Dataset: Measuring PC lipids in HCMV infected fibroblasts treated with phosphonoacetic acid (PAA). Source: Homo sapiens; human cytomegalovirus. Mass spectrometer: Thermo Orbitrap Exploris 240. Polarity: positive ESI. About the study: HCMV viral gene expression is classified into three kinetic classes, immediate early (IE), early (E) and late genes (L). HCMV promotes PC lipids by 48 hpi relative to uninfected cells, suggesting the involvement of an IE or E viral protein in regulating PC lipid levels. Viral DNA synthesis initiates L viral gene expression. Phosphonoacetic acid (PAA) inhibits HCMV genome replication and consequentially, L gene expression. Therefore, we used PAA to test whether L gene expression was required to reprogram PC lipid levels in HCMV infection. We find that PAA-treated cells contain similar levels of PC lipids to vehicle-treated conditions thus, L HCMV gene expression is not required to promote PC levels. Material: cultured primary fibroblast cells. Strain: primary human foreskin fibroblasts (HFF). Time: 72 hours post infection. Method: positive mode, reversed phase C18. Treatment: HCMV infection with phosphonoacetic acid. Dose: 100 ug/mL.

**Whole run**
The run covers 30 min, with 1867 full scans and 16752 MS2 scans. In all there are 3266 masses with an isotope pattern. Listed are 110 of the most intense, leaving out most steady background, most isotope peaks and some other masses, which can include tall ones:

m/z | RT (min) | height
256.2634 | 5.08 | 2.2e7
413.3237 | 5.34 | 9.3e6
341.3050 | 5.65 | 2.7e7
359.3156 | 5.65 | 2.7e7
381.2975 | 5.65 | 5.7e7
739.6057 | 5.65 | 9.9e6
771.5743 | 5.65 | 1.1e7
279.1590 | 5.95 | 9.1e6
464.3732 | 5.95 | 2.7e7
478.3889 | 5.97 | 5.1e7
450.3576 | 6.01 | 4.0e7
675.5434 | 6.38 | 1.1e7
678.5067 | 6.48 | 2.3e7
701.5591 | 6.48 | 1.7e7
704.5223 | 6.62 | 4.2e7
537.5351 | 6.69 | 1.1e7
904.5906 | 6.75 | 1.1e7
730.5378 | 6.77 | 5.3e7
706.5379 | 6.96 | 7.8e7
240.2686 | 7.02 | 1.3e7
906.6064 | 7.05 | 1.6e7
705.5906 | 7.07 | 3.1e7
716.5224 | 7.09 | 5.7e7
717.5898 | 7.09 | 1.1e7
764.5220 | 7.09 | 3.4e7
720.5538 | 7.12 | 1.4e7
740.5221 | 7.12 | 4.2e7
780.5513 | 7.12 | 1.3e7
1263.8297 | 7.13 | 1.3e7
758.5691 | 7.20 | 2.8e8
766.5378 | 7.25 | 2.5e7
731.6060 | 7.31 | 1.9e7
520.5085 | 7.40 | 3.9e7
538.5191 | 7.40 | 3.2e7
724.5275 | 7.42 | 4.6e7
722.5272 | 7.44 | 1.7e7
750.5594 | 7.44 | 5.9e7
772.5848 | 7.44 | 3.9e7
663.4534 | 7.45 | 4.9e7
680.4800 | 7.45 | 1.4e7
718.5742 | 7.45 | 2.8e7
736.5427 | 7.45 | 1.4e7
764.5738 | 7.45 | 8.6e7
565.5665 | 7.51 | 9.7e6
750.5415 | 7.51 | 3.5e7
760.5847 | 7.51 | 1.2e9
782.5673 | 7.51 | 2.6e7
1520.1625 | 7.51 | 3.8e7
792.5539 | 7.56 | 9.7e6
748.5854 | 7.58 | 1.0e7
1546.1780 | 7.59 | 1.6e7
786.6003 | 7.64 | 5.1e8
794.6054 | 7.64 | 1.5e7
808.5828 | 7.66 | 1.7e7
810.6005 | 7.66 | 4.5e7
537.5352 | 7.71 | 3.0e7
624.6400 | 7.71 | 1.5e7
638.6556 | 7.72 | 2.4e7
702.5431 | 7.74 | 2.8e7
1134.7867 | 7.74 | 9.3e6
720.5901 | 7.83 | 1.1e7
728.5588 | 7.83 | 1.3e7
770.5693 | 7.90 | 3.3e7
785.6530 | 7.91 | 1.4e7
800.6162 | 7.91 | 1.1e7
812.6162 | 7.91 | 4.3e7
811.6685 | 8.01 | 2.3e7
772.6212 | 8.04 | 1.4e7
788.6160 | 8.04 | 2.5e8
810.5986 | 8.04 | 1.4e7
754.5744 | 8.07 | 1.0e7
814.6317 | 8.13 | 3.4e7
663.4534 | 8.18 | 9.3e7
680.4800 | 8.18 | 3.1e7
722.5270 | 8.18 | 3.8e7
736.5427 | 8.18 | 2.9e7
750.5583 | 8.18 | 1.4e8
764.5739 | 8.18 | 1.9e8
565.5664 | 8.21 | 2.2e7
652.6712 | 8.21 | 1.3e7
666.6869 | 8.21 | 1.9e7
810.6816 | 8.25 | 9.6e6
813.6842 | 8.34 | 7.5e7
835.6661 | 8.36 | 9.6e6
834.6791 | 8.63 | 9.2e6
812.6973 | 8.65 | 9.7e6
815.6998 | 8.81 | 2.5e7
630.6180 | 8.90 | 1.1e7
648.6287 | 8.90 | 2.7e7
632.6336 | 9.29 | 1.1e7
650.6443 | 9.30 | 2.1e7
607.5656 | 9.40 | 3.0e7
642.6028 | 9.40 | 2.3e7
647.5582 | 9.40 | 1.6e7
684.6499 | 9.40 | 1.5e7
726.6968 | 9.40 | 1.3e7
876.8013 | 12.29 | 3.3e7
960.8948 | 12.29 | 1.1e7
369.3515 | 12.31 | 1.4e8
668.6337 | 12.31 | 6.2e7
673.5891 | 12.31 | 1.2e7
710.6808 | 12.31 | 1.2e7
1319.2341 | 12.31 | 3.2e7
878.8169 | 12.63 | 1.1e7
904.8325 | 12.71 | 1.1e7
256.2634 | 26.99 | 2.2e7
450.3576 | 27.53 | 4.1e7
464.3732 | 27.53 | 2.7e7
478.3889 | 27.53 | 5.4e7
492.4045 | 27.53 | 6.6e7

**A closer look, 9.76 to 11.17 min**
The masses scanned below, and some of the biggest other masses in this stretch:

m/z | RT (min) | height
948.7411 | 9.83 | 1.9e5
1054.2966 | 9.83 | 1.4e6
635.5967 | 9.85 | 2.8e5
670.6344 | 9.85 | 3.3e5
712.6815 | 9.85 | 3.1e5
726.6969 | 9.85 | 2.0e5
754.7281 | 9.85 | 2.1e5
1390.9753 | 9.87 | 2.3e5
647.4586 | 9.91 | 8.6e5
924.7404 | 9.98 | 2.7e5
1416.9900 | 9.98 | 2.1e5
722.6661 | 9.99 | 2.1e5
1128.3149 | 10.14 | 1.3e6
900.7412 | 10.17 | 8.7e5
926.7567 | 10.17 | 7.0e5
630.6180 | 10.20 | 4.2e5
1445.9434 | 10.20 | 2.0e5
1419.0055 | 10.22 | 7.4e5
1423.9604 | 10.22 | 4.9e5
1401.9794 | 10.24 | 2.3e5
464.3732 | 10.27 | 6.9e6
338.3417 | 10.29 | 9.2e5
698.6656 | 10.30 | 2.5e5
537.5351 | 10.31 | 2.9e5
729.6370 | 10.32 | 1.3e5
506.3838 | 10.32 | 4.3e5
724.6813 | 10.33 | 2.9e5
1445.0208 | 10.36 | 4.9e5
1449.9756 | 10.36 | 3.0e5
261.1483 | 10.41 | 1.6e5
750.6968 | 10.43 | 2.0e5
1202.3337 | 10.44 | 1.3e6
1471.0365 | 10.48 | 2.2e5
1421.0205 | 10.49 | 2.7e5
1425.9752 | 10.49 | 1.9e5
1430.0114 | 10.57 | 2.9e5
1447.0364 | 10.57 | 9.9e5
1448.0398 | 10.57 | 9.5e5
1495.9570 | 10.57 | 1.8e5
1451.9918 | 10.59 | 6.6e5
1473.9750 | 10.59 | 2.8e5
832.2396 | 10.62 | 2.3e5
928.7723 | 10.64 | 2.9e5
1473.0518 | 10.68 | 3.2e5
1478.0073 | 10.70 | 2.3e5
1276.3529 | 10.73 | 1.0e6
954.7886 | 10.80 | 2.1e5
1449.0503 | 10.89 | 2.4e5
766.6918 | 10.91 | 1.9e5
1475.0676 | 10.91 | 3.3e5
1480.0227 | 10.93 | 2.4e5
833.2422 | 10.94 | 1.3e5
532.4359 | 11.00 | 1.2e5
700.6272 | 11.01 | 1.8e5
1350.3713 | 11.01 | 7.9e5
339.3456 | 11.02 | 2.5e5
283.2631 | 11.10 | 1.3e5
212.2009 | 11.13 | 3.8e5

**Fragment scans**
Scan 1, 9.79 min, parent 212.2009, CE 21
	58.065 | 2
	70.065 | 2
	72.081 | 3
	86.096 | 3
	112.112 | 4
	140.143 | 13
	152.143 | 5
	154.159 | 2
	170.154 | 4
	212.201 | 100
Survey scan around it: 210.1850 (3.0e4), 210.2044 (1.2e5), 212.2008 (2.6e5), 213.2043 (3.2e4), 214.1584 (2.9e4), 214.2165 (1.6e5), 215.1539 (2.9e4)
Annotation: Peaks explained: 170.154 C10H20NO+, 152.143 C10H18N+, 140.143 C9H18N+, 112.112 C7H14N+. The ion is C13H26NO+.

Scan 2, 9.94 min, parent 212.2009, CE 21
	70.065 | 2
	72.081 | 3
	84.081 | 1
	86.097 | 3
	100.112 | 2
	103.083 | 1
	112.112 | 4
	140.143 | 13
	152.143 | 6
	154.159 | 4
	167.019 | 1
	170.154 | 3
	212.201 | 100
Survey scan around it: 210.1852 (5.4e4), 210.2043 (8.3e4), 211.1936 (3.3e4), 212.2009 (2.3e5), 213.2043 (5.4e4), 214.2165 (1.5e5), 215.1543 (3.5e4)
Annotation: Fragment formulas: 152.143 C10H18N+, 140.143 C9H18N+. The ion is C13H26NO+.

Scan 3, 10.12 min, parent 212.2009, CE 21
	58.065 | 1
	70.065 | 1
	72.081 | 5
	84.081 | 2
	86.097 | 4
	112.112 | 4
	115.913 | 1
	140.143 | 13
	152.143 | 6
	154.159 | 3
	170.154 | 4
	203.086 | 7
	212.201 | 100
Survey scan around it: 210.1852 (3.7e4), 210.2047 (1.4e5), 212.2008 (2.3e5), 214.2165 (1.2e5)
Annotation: The ion is C13H26NO+.

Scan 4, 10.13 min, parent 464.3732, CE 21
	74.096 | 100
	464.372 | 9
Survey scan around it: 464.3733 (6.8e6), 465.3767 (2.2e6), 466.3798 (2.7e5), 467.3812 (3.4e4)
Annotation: Tentative composition C28H50NO4+.

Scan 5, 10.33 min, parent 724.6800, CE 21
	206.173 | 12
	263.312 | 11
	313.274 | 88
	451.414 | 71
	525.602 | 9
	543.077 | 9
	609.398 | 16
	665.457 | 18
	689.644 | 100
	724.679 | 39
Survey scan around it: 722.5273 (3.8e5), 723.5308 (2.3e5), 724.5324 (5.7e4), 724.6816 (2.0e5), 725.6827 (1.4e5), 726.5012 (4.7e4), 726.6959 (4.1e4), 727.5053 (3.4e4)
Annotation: The fragments point to diacylglycerol: DG 16:0_26:1, C45H86O5, [M+NH4]+. Double-bond positions are not determined.

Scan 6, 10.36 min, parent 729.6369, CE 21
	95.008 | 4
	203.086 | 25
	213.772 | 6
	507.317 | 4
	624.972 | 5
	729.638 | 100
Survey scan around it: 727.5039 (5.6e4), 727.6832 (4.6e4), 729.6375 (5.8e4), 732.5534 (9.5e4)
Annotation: Elutes with scan 5, and together they fit one molecule, C45H86O5, as [M+NH4]+ there and [M+Na]+ here. So this ion is probably C45H86NaO5+.

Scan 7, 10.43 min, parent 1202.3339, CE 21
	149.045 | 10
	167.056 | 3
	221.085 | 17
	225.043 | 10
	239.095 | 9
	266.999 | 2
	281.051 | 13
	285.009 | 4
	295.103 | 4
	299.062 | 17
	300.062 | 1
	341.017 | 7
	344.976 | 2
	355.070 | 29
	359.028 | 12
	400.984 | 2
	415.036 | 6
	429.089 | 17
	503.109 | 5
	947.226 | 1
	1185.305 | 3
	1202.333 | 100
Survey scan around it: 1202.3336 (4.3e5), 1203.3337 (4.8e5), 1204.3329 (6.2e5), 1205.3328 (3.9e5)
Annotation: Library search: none. No confident formula. Mass differences fit NH3 to 1185.305.

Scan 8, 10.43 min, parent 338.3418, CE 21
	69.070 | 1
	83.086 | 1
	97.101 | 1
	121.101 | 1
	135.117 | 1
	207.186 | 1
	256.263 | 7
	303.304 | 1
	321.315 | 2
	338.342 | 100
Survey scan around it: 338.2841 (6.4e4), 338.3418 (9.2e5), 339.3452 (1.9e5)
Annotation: Fragment formulas: 321.315 C22H41O+, 303.304 C22H39+, 256.263 C16H34NO+. C22H44NO+; most likely C22H43NO as [M+H]+. No structure assigned.
Ranked candidates for C22H43NO [M+H]+: N-cyclohexylhexadecanamide, CCCCCCCCCCCCCCCC(=O)NC1CCCCC1: 11%; none of these: 89%

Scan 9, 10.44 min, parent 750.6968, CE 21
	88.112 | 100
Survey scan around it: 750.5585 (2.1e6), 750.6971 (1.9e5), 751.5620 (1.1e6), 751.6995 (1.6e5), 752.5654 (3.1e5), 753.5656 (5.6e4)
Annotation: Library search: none. Tentative formulas, best first: C47H92NO5+, score 0.91. The spectrum may be mixed.

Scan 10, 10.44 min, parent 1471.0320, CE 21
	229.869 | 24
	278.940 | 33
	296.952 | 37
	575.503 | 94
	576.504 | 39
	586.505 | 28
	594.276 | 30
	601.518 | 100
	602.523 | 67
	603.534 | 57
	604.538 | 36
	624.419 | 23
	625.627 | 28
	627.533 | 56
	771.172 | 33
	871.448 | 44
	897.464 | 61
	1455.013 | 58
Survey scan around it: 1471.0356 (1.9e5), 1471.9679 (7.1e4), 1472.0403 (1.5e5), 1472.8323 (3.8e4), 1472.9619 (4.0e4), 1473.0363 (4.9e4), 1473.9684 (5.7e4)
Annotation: Tentative composition C81H150NO17P2+. This ion alone may not settle the call. Much of the strong signal is not assigned to this ion.

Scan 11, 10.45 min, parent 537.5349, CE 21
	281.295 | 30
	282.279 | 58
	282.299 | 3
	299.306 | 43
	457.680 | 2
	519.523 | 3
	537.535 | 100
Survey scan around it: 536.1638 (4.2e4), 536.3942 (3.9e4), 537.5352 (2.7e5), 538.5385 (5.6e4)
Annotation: Peaks explained: 299.306 C18H39N2O+, 282.279 C18H36NO+. Likely N-[2-(hexadecanoylamino)ethyl]hexadecanamide, CCCCCCCCCCCCCCCC(=O)NCCNC(=O)CCCCCCCCCCCCCCC or a close isomer (C34H68N2O2, [M+H]+).

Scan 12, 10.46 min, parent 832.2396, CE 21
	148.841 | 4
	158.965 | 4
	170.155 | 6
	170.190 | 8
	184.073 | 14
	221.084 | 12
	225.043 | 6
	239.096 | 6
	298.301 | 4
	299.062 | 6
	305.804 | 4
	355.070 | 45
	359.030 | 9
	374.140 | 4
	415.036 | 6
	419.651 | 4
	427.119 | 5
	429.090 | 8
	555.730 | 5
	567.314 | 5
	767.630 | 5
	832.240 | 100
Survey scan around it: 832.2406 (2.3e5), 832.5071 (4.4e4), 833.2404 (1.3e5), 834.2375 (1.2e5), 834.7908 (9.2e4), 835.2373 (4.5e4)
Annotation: Likely siloxane background ion. A better scan would help confirm this.

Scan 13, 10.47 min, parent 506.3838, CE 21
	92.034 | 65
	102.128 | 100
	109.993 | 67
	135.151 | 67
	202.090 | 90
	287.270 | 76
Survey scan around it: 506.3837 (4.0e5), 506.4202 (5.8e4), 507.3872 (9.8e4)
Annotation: Tentative composition C30H52NO5+. A better scan would help confirm this. Much of the strong signal is not assigned to this ion.

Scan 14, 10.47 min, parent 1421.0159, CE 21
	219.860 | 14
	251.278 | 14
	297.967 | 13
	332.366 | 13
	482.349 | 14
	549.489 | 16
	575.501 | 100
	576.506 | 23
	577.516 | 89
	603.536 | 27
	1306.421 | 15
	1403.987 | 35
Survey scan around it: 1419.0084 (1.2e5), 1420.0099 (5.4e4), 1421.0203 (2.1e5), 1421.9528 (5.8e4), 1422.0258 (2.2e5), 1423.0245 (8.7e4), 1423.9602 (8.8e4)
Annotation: Tentative composition C77H148NO17P2+. Much of the strong signal is not assigned to this ion.

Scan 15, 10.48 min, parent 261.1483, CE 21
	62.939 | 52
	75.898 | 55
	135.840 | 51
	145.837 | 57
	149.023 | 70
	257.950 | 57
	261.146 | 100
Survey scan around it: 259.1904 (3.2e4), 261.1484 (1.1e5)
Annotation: Tentative composition C16H21O3+.

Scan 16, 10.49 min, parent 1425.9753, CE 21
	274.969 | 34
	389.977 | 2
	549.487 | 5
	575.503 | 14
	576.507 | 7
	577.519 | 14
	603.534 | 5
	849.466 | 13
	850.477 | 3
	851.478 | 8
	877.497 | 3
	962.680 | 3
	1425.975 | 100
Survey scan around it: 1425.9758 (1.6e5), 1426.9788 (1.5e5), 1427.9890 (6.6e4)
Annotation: A weak lead: CL 68:3, C77H144O17P2, [M+Na]+.

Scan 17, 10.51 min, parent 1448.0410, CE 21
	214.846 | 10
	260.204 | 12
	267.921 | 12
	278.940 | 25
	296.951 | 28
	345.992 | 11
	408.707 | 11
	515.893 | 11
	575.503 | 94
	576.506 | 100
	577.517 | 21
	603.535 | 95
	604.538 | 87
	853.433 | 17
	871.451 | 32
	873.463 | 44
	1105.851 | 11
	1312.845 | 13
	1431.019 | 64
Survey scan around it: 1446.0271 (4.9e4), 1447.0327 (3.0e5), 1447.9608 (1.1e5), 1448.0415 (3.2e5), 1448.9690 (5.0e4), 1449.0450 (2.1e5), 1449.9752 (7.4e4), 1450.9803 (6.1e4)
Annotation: The ion is C79H150NO17P2+. What was isolated is the M+1 isotope of that ion.

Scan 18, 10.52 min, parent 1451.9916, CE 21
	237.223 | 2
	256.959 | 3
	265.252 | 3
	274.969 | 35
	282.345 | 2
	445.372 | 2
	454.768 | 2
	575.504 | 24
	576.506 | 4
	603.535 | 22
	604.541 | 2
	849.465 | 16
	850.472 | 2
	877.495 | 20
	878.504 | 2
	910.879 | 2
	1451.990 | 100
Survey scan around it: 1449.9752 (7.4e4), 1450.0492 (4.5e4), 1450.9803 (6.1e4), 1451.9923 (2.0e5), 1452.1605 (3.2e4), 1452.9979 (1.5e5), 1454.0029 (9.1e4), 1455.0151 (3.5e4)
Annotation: C79H146NaO17P2+; most likely C79H146O17P2 as [M+Na]+. No structure assigned.

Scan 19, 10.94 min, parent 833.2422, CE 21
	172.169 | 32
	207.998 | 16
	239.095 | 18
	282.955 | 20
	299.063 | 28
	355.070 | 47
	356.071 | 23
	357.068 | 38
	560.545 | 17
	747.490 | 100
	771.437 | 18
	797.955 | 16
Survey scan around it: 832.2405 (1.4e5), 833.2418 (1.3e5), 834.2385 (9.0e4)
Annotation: Likely siloxane background ion. A better scan would help confirm this.

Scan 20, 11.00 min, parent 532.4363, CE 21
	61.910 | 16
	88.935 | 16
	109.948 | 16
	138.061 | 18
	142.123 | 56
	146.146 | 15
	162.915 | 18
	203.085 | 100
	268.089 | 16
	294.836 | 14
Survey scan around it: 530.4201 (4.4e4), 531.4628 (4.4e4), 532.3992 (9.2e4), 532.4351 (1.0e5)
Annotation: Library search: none. Tentative formulas, best first: C33H58NO4+, score 0.48.

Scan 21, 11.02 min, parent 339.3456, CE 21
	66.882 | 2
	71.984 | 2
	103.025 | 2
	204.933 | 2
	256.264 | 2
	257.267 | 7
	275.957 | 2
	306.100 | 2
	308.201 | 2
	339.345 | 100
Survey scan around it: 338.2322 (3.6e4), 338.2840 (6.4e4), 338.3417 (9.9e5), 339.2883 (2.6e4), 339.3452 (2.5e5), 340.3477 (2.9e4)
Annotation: The ion is C22H44NO+. What was isolated is the M+1 isotope of that ion.

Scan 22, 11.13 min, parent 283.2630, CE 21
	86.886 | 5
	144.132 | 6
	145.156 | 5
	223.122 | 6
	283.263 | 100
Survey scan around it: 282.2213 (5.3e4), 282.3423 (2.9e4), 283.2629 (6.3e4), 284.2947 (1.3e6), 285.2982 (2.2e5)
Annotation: Tentative composition C18H35O2+.

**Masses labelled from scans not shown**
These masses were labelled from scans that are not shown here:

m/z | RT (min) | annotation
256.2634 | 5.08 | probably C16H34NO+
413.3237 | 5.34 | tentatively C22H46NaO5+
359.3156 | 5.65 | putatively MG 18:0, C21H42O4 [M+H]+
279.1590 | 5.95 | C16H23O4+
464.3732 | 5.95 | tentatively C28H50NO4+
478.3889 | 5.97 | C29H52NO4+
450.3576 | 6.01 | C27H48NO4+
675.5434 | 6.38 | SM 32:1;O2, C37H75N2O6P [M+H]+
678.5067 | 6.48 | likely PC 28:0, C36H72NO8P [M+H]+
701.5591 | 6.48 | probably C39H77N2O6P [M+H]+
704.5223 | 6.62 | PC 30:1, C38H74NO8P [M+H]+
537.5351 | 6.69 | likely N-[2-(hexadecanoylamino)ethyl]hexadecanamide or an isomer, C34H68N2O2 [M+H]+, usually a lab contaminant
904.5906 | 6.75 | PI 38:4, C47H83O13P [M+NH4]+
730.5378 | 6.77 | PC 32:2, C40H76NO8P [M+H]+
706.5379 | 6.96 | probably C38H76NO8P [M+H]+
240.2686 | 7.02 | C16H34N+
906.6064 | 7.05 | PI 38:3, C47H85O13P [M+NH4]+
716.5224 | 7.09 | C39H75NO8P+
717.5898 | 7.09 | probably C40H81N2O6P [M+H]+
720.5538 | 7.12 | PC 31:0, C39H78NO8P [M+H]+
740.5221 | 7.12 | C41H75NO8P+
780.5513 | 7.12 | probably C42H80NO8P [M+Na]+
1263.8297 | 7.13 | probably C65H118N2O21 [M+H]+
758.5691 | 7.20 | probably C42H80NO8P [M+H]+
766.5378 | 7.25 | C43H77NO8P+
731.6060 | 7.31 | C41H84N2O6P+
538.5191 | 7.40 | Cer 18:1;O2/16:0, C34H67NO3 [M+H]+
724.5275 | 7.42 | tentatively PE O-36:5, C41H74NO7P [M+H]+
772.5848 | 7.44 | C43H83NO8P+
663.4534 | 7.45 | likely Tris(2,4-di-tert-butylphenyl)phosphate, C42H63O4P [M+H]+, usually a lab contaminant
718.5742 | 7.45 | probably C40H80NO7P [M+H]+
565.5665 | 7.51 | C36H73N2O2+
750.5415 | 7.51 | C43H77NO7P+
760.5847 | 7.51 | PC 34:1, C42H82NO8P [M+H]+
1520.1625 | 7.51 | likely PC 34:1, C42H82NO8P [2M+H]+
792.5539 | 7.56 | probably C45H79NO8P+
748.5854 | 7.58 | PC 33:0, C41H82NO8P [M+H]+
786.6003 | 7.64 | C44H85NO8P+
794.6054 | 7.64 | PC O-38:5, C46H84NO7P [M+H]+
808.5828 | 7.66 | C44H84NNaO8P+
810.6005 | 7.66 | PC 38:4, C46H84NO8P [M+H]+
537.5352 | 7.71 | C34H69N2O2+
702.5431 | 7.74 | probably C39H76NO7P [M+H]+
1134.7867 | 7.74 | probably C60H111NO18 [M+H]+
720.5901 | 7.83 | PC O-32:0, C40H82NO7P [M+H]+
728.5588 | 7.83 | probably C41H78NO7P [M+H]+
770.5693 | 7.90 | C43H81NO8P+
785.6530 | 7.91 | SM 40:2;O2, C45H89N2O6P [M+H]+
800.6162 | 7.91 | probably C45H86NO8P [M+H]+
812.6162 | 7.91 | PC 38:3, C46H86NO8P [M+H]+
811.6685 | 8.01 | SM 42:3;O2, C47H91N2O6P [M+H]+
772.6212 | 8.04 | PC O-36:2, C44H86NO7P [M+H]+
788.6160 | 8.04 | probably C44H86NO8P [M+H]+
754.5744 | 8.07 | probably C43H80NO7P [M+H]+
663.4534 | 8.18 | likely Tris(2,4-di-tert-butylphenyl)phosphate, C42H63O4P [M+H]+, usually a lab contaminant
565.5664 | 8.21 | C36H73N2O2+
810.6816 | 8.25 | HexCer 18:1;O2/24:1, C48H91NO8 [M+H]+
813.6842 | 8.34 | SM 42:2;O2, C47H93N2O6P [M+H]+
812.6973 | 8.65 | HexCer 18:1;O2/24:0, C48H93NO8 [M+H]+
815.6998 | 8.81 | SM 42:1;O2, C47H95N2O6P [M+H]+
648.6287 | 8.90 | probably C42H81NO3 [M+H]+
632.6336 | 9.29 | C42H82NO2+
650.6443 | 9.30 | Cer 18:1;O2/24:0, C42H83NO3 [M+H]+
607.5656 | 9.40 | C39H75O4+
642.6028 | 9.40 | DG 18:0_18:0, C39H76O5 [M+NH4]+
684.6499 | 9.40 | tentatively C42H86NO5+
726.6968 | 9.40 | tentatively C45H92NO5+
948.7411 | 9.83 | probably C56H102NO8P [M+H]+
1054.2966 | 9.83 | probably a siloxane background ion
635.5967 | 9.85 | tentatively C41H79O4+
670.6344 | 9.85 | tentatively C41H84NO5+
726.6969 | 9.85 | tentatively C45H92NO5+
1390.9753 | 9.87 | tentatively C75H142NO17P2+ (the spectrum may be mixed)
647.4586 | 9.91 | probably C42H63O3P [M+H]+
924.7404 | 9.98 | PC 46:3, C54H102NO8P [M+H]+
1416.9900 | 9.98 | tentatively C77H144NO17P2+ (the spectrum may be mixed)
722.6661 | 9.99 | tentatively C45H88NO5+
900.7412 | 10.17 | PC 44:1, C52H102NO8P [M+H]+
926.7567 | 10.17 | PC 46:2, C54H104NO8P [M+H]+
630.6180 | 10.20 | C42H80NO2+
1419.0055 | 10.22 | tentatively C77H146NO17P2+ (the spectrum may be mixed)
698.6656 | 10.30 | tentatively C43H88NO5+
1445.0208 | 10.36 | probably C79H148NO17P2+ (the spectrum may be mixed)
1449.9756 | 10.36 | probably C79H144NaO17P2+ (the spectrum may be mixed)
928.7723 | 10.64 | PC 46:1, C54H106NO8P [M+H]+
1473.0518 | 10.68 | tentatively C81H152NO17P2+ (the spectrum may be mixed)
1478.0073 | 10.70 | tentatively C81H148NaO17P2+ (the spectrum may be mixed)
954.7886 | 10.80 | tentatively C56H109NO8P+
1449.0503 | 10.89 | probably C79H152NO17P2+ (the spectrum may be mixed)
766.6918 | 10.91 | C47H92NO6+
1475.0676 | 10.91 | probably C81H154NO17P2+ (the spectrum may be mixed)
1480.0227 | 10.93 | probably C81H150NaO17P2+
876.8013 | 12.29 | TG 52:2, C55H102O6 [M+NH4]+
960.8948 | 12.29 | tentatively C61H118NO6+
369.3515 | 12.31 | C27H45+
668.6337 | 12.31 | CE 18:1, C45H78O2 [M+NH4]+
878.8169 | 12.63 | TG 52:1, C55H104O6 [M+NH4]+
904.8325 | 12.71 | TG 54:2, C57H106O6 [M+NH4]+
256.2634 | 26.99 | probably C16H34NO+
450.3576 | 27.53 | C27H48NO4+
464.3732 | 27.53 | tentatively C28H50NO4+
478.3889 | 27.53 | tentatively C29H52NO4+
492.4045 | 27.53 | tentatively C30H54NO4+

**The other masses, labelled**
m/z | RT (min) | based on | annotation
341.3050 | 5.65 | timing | probably [M+H-H2O]+ of the molecule that gives 359.3156 (putatively MG 18:0)
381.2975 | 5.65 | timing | probably [M+Na]+ of the molecule that gives 359.3156 (putatively MG 18:0)
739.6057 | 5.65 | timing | probably [2M+Na]+ of the molecule that gives 359.3156 (putatively MG 18:0)
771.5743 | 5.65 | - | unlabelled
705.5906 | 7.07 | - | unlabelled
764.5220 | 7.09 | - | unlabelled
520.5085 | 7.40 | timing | probably [M+H-H2O]+ of the molecule that gives 538.5191 (Cer 18:1;O2/16:0)
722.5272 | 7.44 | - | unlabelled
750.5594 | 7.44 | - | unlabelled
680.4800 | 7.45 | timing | probably [M+NH4]+ of the molecule that gives 663.4534 (likely Tris(2,4-di-tert-butylphenyl)phosphate), usually a lab contaminant
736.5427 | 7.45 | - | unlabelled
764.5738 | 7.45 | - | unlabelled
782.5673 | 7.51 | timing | probably [M+Na]+ of the molecule that gives 760.5847 (PC 34:1)
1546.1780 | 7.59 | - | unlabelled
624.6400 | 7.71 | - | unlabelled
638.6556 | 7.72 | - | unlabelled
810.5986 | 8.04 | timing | probably [M+Na]+ of the molecule that gives 788.6160 (C44H86NO8P)
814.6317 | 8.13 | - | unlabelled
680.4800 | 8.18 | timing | probably [M+NH4]+ of the molecule that gives 663.4534 (likely Tris(2,4-di-tert-butylphenyl)phosphate), usually a lab contaminant
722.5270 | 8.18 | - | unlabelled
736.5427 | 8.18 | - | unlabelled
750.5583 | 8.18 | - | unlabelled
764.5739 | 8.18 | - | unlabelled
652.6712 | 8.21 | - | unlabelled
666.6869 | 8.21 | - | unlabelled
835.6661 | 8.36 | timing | probably [M+Na]+ of the molecule that gives 813.6842 (SM 42:2;O2)
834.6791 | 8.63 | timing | probably [M+Na]+ of the molecule that gives 812.6973 (HexCer 18:1;O2/24:0)
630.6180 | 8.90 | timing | probably [M+H-H2O]+ of the molecule that gives 648.6287 (C42H81NO3)
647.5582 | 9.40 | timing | probably [M+Na]+ of the molecule that gives 642.6028 (DG 18:0_18:0)
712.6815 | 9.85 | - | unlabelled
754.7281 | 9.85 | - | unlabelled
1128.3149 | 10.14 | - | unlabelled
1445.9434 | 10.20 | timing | probably [M+2Na-H]+ of the molecule that gives 1419.0055 (tentatively C77H142O17P2)
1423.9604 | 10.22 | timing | probably [M+Na]+ of the molecule that gives 1419.0055 (tentatively C77H142O17P2)
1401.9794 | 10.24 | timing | probably [M+H]+ of the molecule that gives 1419.0055 (tentatively C77H142O17P2)
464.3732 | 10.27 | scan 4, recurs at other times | tentatively C28H50NO4+ (perhaps background, or a peak's tail)
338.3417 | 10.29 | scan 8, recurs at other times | probably C22H43NO [M+H]+ (perhaps background, or a peak's tail)
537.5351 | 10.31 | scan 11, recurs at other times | likely N-[2-(hexadecanoylamino)ethyl]hexadecanamide or an isomer, C34H68N2O2 [M+H]+, usually a lab contaminant (perhaps background, or a peak's tail)
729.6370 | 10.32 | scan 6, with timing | probably [M+Na]+ of the molecule that gives 724.6813 (DG 16:0_26:1)
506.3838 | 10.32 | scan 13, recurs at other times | tentatively C30H52NO5+ (the spectrum may be mixed) (perhaps background, or a peak's tail)
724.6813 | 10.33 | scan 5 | DG 16:0_26:1, C45H86O5 [M+NH4]+
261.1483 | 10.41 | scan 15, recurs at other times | tentatively C16H21O3+ (perhaps background, or a peak's tail)
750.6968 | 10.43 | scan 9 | unlabelled
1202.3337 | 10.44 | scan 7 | unlabelled
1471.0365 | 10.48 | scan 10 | tentatively C81H150NO17P2+ (the spectrum may be mixed)
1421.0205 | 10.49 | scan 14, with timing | probably [M+NH4]+ of the molecule that gives 1425.9752 (tentatively CL 68:3)
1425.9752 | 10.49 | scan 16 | tentatively CL 68:3, C77H144O17P2 [M+Na]+
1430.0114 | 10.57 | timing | probably [M+H]+ of the molecule that gives 1451.9918 (C79H146O17P2)
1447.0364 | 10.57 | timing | probably [M+NH4]+ of the molecule that gives 1451.9918 (C79H146O17P2)
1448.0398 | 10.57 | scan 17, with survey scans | probably an isotope peak of 1447.0364
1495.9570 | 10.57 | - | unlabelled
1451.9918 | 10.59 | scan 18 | probably C79H146O17P2 [M+Na]+
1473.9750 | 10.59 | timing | probably [M+2Na-H]+ of the molecule that gives 1451.9918 (C79H146O17P2)
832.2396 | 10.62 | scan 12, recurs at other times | probably a siloxane background ion (perhaps background, or a peak's tail)
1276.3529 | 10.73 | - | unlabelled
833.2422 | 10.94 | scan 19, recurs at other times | probably a siloxane background ion (perhaps background, or a peak's tail)
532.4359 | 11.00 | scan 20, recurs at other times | unlabelled (perhaps background, or a peak's tail)
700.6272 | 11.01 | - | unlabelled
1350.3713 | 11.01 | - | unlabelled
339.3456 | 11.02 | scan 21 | perhaps an isotope peak of C22H44NO+
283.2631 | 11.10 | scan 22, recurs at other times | tentatively C18H35O2+ (perhaps background, or a peak's tail)
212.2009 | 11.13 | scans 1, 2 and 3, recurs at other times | C13H26NO+ (perhaps background, or a peak's tail)
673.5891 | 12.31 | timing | probably [M+Na]+ of the molecule that gives 668.6337 (CE 18:1)
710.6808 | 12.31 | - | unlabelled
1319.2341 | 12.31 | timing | probably [2M+NH4]+ of the molecule that gives 668.6337 (CE 18:1)

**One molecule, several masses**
- At 5.65 min, 4 masses probably come from one molecule, putatively MG 18:0 (C21H42O4): 359.3156 [M+H]+, 381.2975 [M+Na]+, 341.3050 [M+H-H2O]+ and 739.6057 [2M+Na]+.
- At 7.40 min, 2 masses probably come from one molecule, Cer 18:1;O2/16:0 (C34H67NO3): 538.5191 [M+H]+ and 520.5085 [M+H-H2O]+.
- At 7.45 min, 2 masses probably come from one molecule, likely Tris(2,4-di-tert-butylphenyl)phosphate (C42H63O4P), usually a lab contaminant: 663.4534 [M+H]+ and 680.4800 [M+NH4]+.
- At 7.51 min, 2 masses probably come from one molecule, PC 34:1 (C42H82NO8P): 760.5847 [M+H]+ and 782.5673 [M+Na]+.
- At 8.04 min, 2 masses probably come from one molecule, C44H86NO8P: 788.6160 [M+H]+ and 810.5986 [M+Na]+.
- At 8.18 min, 2 masses probably come from one molecule, likely Tris(2,4-di-tert-butylphenyl)phosphate (C42H63O4P), usually a lab contaminant: 663.4534 [M+H]+ and 680.4800 [M+NH4]+.
- At 8.34 min, 2 masses probably come from one molecule, SM 42:2;O2 (C47H93N2O6P): 813.6842 [M+H]+ and 835.6661 [M+Na]+.
- At 8.65 min, 2 masses probably come from one molecule, HexCer 18:1;O2/24:0 (C48H93NO8): 812.6973 [M+H]+ and 834.6791 [M+Na]+.
- At 8.90 min, 2 masses probably come from one molecule, C42H81NO3: 648.6287 [M+H]+ and 630.6180 [M+H-H2O]+.
- At 9.40 min, 2 masses probably come from one molecule, DG 18:0_18:0 (C39H76O5): 642.6028 [M+NH4]+ and 647.5582 [M+Na]+.
- At 10.22 min, 4 masses probably come from one molecule, C77H142O17P2: 1419.0055 [M+NH4]+, 1401.9794 [M+H]+, 1423.9604 [M+Na]+ and 1445.9434 [M+2Na-H]+.
- At 10.33 min, 2 masses probably come from one molecule, DG 16:0_26:1 (C45H86O5): 724.6813 [M+NH4]+ and 729.6370 [M+Na]+.
- At 10.49 min, 2 masses probably come from one molecule, tentatively CL 68:3 (C77H144O17P2): 1425.9752 [M+Na]+ and 1421.0205 [M+NH4]+.
- At 10.59 min, 4 masses probably come from one molecule, C79H146O17P2: 1451.9918 [M+Na]+, 1430.0114 [M+H]+, 1447.0364 [M+NH4]+ and 1473.9750 [M+2Na-H]+.
- At 12.31 min, 3 masses probably come from one molecule, CE 18:1 (C45H78O2): 668.6337 [M+NH4]+, 673.5891 [M+Na]+ and 1319.2341 [2M+NH4]+.